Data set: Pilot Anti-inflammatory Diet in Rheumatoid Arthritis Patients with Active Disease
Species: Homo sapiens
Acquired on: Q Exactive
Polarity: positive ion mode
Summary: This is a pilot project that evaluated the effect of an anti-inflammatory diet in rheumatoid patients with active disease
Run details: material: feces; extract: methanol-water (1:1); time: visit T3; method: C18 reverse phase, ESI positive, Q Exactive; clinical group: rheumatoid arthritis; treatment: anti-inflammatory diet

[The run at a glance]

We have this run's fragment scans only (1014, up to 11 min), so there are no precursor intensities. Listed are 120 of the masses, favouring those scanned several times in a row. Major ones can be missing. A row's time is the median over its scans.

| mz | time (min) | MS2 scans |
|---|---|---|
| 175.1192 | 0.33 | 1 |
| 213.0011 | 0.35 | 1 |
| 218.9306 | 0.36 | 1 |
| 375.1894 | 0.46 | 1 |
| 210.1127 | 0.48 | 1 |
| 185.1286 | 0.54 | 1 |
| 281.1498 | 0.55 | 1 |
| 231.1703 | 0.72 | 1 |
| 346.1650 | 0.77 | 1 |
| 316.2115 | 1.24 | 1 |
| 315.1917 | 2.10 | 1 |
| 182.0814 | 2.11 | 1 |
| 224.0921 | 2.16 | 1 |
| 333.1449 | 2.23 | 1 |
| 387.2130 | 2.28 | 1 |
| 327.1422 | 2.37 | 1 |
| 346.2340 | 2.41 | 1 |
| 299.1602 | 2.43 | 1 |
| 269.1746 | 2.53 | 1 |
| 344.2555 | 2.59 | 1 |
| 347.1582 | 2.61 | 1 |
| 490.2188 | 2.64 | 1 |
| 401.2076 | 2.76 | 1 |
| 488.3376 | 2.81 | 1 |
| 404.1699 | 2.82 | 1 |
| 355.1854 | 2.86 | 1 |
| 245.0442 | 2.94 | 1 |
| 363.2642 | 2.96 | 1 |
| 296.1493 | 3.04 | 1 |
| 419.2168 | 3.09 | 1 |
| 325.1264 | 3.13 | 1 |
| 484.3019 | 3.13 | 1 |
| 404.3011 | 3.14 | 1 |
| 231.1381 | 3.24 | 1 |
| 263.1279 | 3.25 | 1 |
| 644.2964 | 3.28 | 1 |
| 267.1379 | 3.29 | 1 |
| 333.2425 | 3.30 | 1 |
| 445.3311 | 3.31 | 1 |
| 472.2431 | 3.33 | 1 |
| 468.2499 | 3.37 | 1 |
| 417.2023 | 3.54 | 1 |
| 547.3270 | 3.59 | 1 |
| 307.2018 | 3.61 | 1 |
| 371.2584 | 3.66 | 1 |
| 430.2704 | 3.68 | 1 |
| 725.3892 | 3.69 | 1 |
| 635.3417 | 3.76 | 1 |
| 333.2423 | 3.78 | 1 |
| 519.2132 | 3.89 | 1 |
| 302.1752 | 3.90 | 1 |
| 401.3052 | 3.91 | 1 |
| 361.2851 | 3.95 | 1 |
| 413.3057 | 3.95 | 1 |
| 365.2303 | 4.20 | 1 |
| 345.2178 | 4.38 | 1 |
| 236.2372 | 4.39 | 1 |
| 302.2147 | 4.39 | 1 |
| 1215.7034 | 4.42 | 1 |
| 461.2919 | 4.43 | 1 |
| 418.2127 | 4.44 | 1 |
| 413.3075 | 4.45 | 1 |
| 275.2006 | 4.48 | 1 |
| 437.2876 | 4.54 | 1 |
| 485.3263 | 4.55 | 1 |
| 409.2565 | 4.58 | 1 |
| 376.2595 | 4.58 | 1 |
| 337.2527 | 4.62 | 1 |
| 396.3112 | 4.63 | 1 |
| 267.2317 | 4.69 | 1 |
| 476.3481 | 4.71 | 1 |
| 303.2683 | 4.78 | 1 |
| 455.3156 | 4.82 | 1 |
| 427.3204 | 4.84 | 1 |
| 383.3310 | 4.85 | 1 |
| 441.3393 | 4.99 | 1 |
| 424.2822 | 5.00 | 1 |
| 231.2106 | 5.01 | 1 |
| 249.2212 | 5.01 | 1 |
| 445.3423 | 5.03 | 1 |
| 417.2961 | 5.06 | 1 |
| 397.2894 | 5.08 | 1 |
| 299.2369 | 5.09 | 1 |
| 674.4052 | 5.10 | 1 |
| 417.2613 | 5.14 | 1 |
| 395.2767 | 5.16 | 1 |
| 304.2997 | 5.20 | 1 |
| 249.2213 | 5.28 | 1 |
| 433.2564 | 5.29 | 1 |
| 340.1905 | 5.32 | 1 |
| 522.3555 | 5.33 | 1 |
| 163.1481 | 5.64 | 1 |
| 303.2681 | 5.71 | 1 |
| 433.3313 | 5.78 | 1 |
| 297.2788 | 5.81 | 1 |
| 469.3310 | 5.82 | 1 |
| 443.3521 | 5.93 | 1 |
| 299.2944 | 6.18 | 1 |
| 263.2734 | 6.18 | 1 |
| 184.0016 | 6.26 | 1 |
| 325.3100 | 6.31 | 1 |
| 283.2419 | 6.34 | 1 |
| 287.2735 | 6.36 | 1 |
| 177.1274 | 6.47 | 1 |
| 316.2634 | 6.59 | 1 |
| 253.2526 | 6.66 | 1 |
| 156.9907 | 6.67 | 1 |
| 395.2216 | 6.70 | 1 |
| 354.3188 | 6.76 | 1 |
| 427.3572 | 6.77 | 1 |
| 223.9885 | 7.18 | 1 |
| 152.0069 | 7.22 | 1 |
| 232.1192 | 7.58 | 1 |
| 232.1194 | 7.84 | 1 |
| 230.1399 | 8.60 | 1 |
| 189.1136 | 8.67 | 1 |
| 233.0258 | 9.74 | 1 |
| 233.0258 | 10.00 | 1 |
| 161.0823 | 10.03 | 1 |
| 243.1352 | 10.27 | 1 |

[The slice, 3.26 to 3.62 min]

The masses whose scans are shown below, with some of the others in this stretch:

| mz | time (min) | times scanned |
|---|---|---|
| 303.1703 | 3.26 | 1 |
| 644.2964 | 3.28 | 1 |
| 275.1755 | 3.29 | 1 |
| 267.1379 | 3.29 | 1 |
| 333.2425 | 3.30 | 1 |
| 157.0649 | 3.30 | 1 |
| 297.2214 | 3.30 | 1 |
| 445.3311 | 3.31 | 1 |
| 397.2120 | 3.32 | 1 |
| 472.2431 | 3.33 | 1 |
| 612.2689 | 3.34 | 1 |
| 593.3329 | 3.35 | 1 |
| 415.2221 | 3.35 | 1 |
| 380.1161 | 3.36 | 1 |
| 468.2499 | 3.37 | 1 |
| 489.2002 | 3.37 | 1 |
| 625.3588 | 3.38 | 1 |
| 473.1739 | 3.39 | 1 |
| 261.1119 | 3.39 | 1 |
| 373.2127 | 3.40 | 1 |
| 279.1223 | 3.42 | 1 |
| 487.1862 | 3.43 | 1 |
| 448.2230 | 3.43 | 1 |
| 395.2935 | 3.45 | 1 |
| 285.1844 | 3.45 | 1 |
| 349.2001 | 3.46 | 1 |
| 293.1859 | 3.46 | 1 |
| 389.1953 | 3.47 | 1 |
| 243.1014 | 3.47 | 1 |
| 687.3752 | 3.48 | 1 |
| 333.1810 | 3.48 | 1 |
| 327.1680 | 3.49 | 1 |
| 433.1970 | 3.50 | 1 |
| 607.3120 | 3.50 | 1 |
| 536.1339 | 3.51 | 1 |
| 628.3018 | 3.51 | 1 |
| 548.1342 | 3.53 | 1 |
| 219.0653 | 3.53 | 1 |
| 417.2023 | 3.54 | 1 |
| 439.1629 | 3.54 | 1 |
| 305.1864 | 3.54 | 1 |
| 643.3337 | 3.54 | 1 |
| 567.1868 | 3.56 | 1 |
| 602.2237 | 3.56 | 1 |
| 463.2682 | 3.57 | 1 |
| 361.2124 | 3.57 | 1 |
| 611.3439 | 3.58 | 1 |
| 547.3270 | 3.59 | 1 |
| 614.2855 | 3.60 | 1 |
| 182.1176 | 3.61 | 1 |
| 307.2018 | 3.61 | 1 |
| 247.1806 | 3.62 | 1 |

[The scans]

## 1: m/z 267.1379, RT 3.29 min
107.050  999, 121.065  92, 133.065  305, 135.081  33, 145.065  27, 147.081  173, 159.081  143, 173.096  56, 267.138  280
Composition C18H19O2+; not identified further. Estimated probability 1.00.
Peak formulas, by exact mass:
  267.138 precursor
  173.096 C12H13O+
  159.081 C11H11O+
  147.081 C10H11O+
  133.065 C9H9O+
  121.065 C8H9O+
  107.050 C7H7O+

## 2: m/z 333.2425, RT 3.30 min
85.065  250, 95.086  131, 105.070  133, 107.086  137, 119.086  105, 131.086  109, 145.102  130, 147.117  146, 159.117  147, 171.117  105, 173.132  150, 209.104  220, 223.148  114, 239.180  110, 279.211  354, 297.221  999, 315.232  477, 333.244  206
Composition C21H33O3+; not identified further. Estimated probability 1.00. Class: Steroids and steroid derivatives.
Peak formulas, by exact mass:
  333.244 precursor
  315.232 C21H31O2+
  279.211 C21H27+
  239.180 C18H23+
  173.132 C13H17+
  171.117 C13H15+
  159.117 C12H15+
  147.117 C11H15+
  145.102 C11H13+
  131.086 C10H11+
  119.086 C9H11+
  107.086 C8H11+
  105.070 C8H9+
  95.086 C7H11+
  85.065 C5H9O+

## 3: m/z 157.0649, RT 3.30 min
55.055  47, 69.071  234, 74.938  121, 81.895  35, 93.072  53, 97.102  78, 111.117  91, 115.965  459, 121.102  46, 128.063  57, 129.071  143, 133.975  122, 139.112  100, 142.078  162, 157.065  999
Composition C11H9O+; not identified further. May be an in-source fragment.

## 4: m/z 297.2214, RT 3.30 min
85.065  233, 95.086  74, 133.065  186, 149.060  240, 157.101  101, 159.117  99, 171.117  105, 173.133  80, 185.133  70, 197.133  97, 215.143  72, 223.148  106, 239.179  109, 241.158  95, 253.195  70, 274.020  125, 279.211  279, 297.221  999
Tentative composition C21H29O+. Estimated probability 0.84.
Peak formulas, by exact mass:
  297.221 precursor
  279.211 C21H27+
  253.195 C19H25+
  239.179 C18H23+
  223.148 C17H19+
  215.143 C15H19O+
  197.133 C15H17+
  185.133 C14H17+
  173.133 C13H17+
  171.117 C13H15+
  159.117 C12H15+
  157.101 C12H13+
  133.065 C9H9O+
  95.086 C7H11+
  85.065 C5H9O+

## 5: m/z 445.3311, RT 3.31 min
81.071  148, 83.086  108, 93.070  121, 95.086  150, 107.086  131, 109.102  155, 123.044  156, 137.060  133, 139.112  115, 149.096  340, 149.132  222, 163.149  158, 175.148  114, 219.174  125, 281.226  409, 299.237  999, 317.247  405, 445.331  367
Ion C28H45O4+, likely [M+H]+ of C28H44O4; structure open. Estimated probability 0.79.
Peak formulas, by exact mass:
  445.331 precursor
  299.237 C21H31O+
  219.174 C15H23O+
  175.148 C13H19+
  163.149 C12H19+
  149.132 C11H17+
  149.096 C10H13O+
  139.112 C9H15O+
  137.060 C8H9O2+
  123.044 C7H7O2+
  109.102 C8H13+
  107.086 C8H11+
  95.086 C7H11+
  93.070 C7H9+
  83.086 C6H11+
  81.071 C6H9+

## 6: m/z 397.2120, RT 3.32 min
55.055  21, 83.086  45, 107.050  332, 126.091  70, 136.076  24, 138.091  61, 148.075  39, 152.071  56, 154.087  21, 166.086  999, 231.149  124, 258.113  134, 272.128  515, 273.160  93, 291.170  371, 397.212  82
Tentative composition C23H29N2O4+. Estimated probability 0.61.
Peak formulas, by exact mass:
  397.212 precursor
  291.170 C16H23N2O3+
  273.160 C16H21N2O2+
  272.128 C16H18NO3+
  258.113 C15H16NO3+
  231.149 C14H19N2O+
  166.086 C9H12NO2+
  152.071 C8H10NO2+
  138.091 C8H12NO+
  126.091 C7H12NO+
  107.050 C7H7O+
  83.086 C6H11+

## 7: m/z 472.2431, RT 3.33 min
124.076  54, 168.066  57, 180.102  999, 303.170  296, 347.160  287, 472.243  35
Small ions: 168.066 C8H10NO3+, 124.076 C7H10NO+. Formula candidates: C21H40NNaO7P+, score 0.18.

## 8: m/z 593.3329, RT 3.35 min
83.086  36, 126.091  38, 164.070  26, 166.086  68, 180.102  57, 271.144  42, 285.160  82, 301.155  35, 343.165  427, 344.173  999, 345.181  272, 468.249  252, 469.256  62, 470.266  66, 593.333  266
Ion C33H45N4O6+, likely [M+H]+ of C33H44N4O6; structure open. Estimated probability 0.73. Class: Tetrapyrroles and derivatives.
Possible structures for C33H44N4O6 [M+H]+ (probability):
  CCC1=C(C)C(Cc2[nH]c(C=C3N=C(CC4NC(=O)C(C)C4CC)C(C)=C3CCC(=O)O)c(CCC(=O)O)c2C)NC1=O (in silico) 0.16
  none of these 0.84
Peak formulas, by exact mass:
  593.333 precursor
  470.266 C26H36N3O5+
  468.249 C26H34N3O5+
  345.181 C19H25N2O4+
  344.173 C19H24N2O4+•
  343.165 C19H23N2O4+
  285.160 C17H21N2O2+
  271.144 C16H19N2O2+
  180.102 C10H14NO2+
  166.086 C9H12NO2+

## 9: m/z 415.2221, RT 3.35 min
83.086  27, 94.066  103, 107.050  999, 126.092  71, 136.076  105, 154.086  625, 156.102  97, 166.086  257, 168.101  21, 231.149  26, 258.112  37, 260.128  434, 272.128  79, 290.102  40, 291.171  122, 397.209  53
Ion C23H31N2O5+, likely [M+H]+ of C23H30N2O5; structure open. Estimated probability 0.81.
Peak formulas, by exact mass:
  291.171 C16H23N2O3+
  272.128 C16H18NO3+
  260.128 C15H18NO3+
  166.086 C9H12NO2+
  156.102 C8H14NO2+
  154.086 C8H12NO2+
  136.076 C8H10NO+
  126.092 C7H12NO+
  107.050 C7H7O+
  94.066 C6H8N+

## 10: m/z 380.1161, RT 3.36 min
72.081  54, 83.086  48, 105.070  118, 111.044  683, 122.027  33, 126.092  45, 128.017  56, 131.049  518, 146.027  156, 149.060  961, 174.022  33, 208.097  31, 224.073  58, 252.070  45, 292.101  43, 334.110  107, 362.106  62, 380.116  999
Tentative composition C18H22NO6S+. Estimated probability 0.76.
Peak formulas, by exact mass:
  380.116 precursor
  362.106 C18H20NO5S+
  292.101 C15H18NO3S+
  252.070 C12H14NO3S+
  149.060 C9H9O2+
  146.027 C5H8NO2S+
  131.049 C9H7O+
  128.017 C5H6NOS+
  126.092 C7H12NO+
  111.044 C6H7O2+
  105.070 C8H9+
  83.086 C6H11+
  72.081 C4H10N+

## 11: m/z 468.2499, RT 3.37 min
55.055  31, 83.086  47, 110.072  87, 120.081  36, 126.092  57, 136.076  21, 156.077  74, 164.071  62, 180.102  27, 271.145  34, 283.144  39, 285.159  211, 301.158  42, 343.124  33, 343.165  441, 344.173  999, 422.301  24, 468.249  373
Tentative composition C26H34N3O5+. This spectrum alone may not be enough to confirm it. Estimated probability 0.62.
Peak formulas, by exact mass:
  468.249 precursor
  344.173 C19H24N2O4+•
  343.165 C19H23N2O4+
  164.071 C9H10NO2+
  156.077 C6H10N3O2+
  126.092 C7H12NO+
  110.072 C5H8N3+
  83.086 C6H11+

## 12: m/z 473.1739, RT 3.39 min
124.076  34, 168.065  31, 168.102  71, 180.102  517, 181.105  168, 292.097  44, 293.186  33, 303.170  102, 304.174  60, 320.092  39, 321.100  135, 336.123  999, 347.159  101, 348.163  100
Formula candidates: C24H29N2O6S+, score 0.63. If right, neutral C24H28N2O6S, [M+H]+. Under C24H29N2O6S+: assigned ions: 348.163 C19H26NO3S+, 347.159 C22H23N2S+, 336.123 C20H18NO4+, 304.174 C18H26NOS+, 303.170 C17H23N2O3+, 292.097 C18H14NO3+, 180.102 C10H14NO2+, 168.102 C9H14NO2+.

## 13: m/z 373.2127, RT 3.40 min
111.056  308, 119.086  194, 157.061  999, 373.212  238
Tentative composition C21H29N2O4+. Another ion of the same compound would help confirm this. Estimated probability 0.50.
Peak formulas, by exact mass:
  373.212 precursor
  157.061 C6H9N2O3+
  119.086 C9H11+
  111.056 C5H7N2O+

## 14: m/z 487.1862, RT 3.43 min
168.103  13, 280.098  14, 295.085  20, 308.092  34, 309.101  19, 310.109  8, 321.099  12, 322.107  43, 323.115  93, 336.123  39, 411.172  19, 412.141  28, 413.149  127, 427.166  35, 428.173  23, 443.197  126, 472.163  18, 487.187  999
Tentative composition C28H27N2O6+. Estimated probability 0.53.
Peak formulas, by exact mass:
  487.187 precursor
  472.163 C27H24N2O6+•
  443.197 C27H27N2O4+
  428.173 C26H24N2O4+•
  427.166 C26H23N2O4+
  411.172 C26H23N2O3+
  323.115 C19H17NO4+•
  310.109 C18H16NO4+
  309.101 C18H15NO4+•
  308.092 C18H14NO4+
  295.085 C17H13NO4+•
  280.098 C17H14NO3+
  168.103 C9H14NO2+

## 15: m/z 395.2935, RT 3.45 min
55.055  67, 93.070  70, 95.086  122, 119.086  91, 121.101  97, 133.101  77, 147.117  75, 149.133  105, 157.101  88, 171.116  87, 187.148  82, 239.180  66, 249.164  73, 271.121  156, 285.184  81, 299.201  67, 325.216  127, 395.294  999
Tentative composition C27H39O2+. A better scan would help confirm this. Estimated probability 0.79.
Possible structures for C27H40O3 [M+H-H2O]+ (probability):
  Calcipotriol, C=C1C(=CC=C2CCCC3(C)C2CCC3C(C)C=CC(O)C2CC2)CC(O)CC1O 0.18
  none of these 0.82
Peak formulas, by exact mass:
  395.294 precursor
  325.216 C22H29O2+
  299.201 C20H27O2+
  249.164 C19H21+
  239.180 C18H23+
  187.148 C14H19+
  171.116 C13H15+
  157.101 C12H13+
  149.133 C11H17+
  147.117 C11H15+
  133.101 C10H13+
  121.101 C9H13+
  119.086 C9H11+
  95.086 C7H11+
  93.070 C7H9+
  55.055 C4H7+

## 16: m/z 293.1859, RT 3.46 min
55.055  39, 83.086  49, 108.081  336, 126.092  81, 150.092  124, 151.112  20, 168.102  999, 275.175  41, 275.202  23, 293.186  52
Composition C16H25N2O3+; not identified further. Estimated probability 0.98.
Peak formulas, by exact mass:
  293.186 precursor
  168.102 C9H14NO2+
  150.092 C9H12NO+
  126.092 C7H12NO+
  108.081 C7H10N+
  83.086 C6H11+

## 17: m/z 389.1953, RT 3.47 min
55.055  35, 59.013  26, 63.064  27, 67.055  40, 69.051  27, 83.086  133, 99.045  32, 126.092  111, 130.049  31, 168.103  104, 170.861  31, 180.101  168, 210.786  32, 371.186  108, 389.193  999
Neutral losses: H2O to 371.186. Small ions: 168.103 C9H14NO2+, 126.092 C7H12NO+, 99.045 C5H7O2+, 59.013 C2H3O2+.

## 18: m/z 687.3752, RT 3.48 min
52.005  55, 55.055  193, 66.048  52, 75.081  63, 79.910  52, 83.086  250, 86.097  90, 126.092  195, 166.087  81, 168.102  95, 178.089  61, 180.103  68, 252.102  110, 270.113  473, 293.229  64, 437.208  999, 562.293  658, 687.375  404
Small ions: 126.092 C7H12NO+, 86.097 C5H12N+, 83.086 C6H11+, 75.081 C4H11O+.

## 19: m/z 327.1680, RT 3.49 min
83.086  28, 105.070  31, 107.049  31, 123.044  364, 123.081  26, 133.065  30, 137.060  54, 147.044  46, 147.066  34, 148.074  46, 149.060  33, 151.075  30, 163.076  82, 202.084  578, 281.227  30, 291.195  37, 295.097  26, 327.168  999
Tentative composition C17H24N2NaO3+. Estimated probability 0.75.
Peak formulas, by exact mass:
  327.168 precursor
  202.084 C10H13NNaO2+
  163.076 C10H11O2+
  149.060 C9H9O2+
  148.074 C7H11NNaO+
  147.044 C9H7O2+
  137.060 C8H9O2+
  133.065 C9H9O+
  123.081 C8H11O+
  123.044 C7H7O2+
  107.049 C7H7O+
  105.070 C8H9+
  83.086 C6H11+

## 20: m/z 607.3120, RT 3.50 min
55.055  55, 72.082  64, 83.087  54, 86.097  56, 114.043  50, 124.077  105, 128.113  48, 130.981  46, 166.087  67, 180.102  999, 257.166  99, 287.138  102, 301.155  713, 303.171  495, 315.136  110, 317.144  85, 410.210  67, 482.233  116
Ion C33H43N4O7+, likely [M+H]+ of C33H42N4O7; structure open. Estimated probability 0.87. Class: Tetrapyrroles and derivatives.
Peak formulas, by exact mass:
  482.233 C31H32NO4+
  303.171 C17H23N2O3+
  301.155 C17H21N2O3+
  257.166 C16H21N2O+
  180.102 C10H14NO2+
  166.087 C9H12NO2+
  124.077 C7H10NO+
  86.097 C5H12N+
  83.087 C6H11+
  72.082 C4H10N+
  55.055 C4H7+

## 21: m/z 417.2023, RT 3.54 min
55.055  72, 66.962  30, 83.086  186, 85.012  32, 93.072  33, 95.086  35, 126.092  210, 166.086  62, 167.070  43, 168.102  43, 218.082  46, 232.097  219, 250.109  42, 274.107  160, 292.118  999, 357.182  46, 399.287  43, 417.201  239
Formula candidates: C22H29N2O6+, score 0.70. If right, neutral C22H28N2O6, [M+H]+. Under C22H29N2O6+: peaks explained: 357.182 C20H25N2O4+, 292.118 C15H18NO5+, 274.107 C15H16NO4+, 250.109 C13H16NO4+, 232.097 C13H14NO3+, 218.082 C12H12NO3+, 168.102 C9H14NO2+, 167.070 C9H11O3+, 166.086 C9H12NO2+, 126.092 C7H12NO+, 83.086 C6H11+, 55.055 C4H7+.

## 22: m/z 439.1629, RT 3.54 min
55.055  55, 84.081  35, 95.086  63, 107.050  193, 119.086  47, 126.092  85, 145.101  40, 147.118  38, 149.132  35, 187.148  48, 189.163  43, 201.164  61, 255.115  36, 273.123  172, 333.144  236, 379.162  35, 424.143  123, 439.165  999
Small ions: 145.101 C11H13+, 126.092 C7H12NO+, 119.086 C9H11+, 107.050 C7H7O+, 95.086 C7H11+, 84.081 C5H10N+.

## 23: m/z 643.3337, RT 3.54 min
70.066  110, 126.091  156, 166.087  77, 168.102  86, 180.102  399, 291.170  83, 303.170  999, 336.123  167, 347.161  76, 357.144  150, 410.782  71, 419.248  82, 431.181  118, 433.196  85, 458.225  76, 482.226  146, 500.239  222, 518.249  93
Ion C33H47N4O9+, likely [M+H]+ of C33H46N4O9; structure open. Estimated probability 0.77.
Peak formulas, by exact mass:
  482.226 C23H34N2O9+•
  431.181 C22H27N2O7+
  419.248 C30H31N2+
  357.144 C16H23NO8+•
  347.161 C18H23N2O5+
  336.123 C20H18NO4+
  303.170 C17H23N2O3+
  291.170 C16H23N2O3+
  180.102 C10H14NO2+
  168.102 C9H14NO2+
  166.087 C9H12NO2+
  126.091 C7H12NO+
  70.066 C4H8N+

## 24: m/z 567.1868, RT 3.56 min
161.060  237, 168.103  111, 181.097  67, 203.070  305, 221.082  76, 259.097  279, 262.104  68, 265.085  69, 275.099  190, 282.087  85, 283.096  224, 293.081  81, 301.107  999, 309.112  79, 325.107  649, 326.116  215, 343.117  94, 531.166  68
Tentative composition C30H31O11+. Estimated probability 0.65.
Peak formulas, by exact mass:
  531.166 C30H27O9+
  326.116 C19H18O5+•
  325.107 C19H17O5+
  301.107 C17H17O5+
  293.081 C18H13O4+
  275.099 C8H19O10+
  259.097 C15H15O4+
  221.082 C12H13O4+
  203.070 C12H11O3+
  161.060 C10H9O2+

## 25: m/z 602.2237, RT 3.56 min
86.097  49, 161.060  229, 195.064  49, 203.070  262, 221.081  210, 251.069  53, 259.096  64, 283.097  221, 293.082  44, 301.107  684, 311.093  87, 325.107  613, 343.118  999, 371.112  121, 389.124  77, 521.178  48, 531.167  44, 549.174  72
Ion C30H36NO12+, likely [M+NH4]+ of C30H32O12; structure open. Estimated probability 0.85.
Peak formulas, by exact mass:
  531.167 C30H27O9+
  389.124 C20H21O8+
  343.118 C19H19O6+
  325.107 C19H17O5+
  311.093 C18H15O5+
  301.107 C17H17O5+
  293.082 C18H13O4+
  283.097 C17H15O4+
  221.081 C12H13O4+
  161.060 C10H9O2+

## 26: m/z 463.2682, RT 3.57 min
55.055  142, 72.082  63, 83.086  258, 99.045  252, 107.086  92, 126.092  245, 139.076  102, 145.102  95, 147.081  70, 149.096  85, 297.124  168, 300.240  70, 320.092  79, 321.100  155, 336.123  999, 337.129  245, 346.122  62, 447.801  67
Composition C26H39O7+; not identified further. A better scan would help confirm this.

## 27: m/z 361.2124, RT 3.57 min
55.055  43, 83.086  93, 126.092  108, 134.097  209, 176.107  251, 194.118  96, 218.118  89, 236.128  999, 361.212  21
Formula candidates: C20H29N2O4+, score 0.89. If right, neutral C20H28N2O4, [M+H]+. Under C20H29N2O4+: assigned ions: 236.128 C13H18NO3+, 218.118 C13H16NO2+, 194.118 C11H16NO2+, 176.107 C11H14NO+, 134.097 C9H12N+, 126.092 C7H12NO+, 83.086 C6H11+, 55.055 C4H7+.

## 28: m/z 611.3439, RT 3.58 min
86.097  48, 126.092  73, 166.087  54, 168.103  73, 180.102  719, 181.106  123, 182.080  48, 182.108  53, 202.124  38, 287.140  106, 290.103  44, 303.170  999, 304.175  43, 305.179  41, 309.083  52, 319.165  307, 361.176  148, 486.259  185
Ion C33H47N4O7+, likely [M+H]+ of C33H46N4O7; structure open. Estimated probability 0.85. Class: Tetrapyrroles and derivatives.
Peak formulas, by exact mass:
  361.176 C19H25N2O5+
  319.165 C17H23N2O4+
  309.083 C12H13N4O6+
  303.170 C17H23N2O3+
  290.103 C15H16NO5+
  287.140 C16H19N2O3+
  180.102 C10H14NO2+
  168.103 C9H14NO2+
  166.087 C9H12NO2+
  126.092 C7H12NO+
  86.097 C5H12N+

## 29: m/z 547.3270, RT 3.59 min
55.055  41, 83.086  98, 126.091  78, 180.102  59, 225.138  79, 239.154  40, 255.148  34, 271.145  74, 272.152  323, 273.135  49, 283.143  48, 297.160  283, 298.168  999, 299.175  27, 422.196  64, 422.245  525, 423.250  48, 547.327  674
Small ions: 126.091 C7H12NO+, 83.086 C6H11+.

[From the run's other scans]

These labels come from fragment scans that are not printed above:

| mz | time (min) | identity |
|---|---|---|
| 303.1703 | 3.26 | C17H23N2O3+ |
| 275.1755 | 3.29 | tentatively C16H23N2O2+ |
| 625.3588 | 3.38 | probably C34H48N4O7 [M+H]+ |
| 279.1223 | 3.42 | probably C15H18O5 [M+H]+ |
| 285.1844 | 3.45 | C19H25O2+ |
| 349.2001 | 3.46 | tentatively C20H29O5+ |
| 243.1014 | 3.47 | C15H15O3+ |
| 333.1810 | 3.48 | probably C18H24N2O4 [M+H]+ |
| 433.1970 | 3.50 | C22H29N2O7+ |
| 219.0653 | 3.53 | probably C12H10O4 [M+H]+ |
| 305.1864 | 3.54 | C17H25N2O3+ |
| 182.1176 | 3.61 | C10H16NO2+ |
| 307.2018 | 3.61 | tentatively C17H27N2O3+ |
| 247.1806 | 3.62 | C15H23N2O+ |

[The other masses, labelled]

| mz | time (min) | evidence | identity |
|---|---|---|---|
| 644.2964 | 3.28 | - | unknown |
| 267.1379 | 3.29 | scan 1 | C18H19O2+ |
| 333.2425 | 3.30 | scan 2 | C21H33O3+ |
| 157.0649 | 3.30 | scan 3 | probably C11H9O+ |
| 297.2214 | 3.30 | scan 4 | tentatively C21H29O+ |
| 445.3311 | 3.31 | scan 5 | probably C28H44O4 [M+H]+ |
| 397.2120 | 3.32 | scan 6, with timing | probably [M+H-H2O]+ of the molecule that gives 415.2221 (C23H30N2O5) |
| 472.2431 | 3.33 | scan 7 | unknown |
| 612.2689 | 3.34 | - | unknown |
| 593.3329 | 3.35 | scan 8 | probably C33H44N4O6 [M+H]+ |
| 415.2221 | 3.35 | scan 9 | probably C23H30N2O5 [M+H]+ |
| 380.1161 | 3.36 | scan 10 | tentatively C18H22NO6S+ |
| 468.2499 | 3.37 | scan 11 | tentatively C26H34N3O5+ |
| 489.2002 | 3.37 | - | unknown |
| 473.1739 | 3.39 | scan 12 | unknown |
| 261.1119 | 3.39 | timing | probably [M+H-H2O]+ of the molecule that gives 279.1223 (C15H18O5) |
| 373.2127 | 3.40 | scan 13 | tentatively C21H29N2O4+ |
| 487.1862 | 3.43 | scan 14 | tentatively C28H27N2O6+ |
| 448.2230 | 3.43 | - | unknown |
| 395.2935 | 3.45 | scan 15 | tentatively C27H39O2+ |
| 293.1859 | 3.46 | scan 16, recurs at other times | C16H25N2O3+ (perhaps background, or a peak's tail) |
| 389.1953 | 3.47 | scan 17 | unknown |
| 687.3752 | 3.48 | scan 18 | unknown |
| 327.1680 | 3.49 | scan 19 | tentatively C17H24N2NaO3+ |
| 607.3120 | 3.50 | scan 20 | probably C33H42N4O7 [M+H]+ |
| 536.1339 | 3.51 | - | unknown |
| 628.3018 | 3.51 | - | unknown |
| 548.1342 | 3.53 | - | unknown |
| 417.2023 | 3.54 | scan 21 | unknown |
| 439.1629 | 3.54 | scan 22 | unknown |
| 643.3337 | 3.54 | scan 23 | probably C33H46N4O9 [M+H]+ |
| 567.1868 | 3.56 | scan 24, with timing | probably [M+H-H2O]+ of the molecule that gives 602.2237 (C30H32O12) |
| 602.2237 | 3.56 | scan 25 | probably C30H32O12 [M+NH4]+ |
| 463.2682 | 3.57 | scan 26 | probably C26H39O7+ |
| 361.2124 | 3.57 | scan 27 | unknown |
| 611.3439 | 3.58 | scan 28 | probably C33H46N4O7 [M+H]+ |
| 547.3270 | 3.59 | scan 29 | unknown |
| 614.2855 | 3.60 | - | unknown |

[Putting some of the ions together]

- At 3.35 min, 2 masses probably come from one molecule, C23H30N2O5: 415.2221 [M+H]+ and 397.2120 [M+H-H2O]+.
- At 3.42 min, 2 masses probably come from one molecule, C15H18O5: 279.1223 [M+H]+ and 261.1119 [M+H-H2O]+.
- At 3.56 min, 2 masses probably come from one molecule, C30H32O12: 602.2237 [M+NH4]+ and 567.1868 [M+H-H2O]+.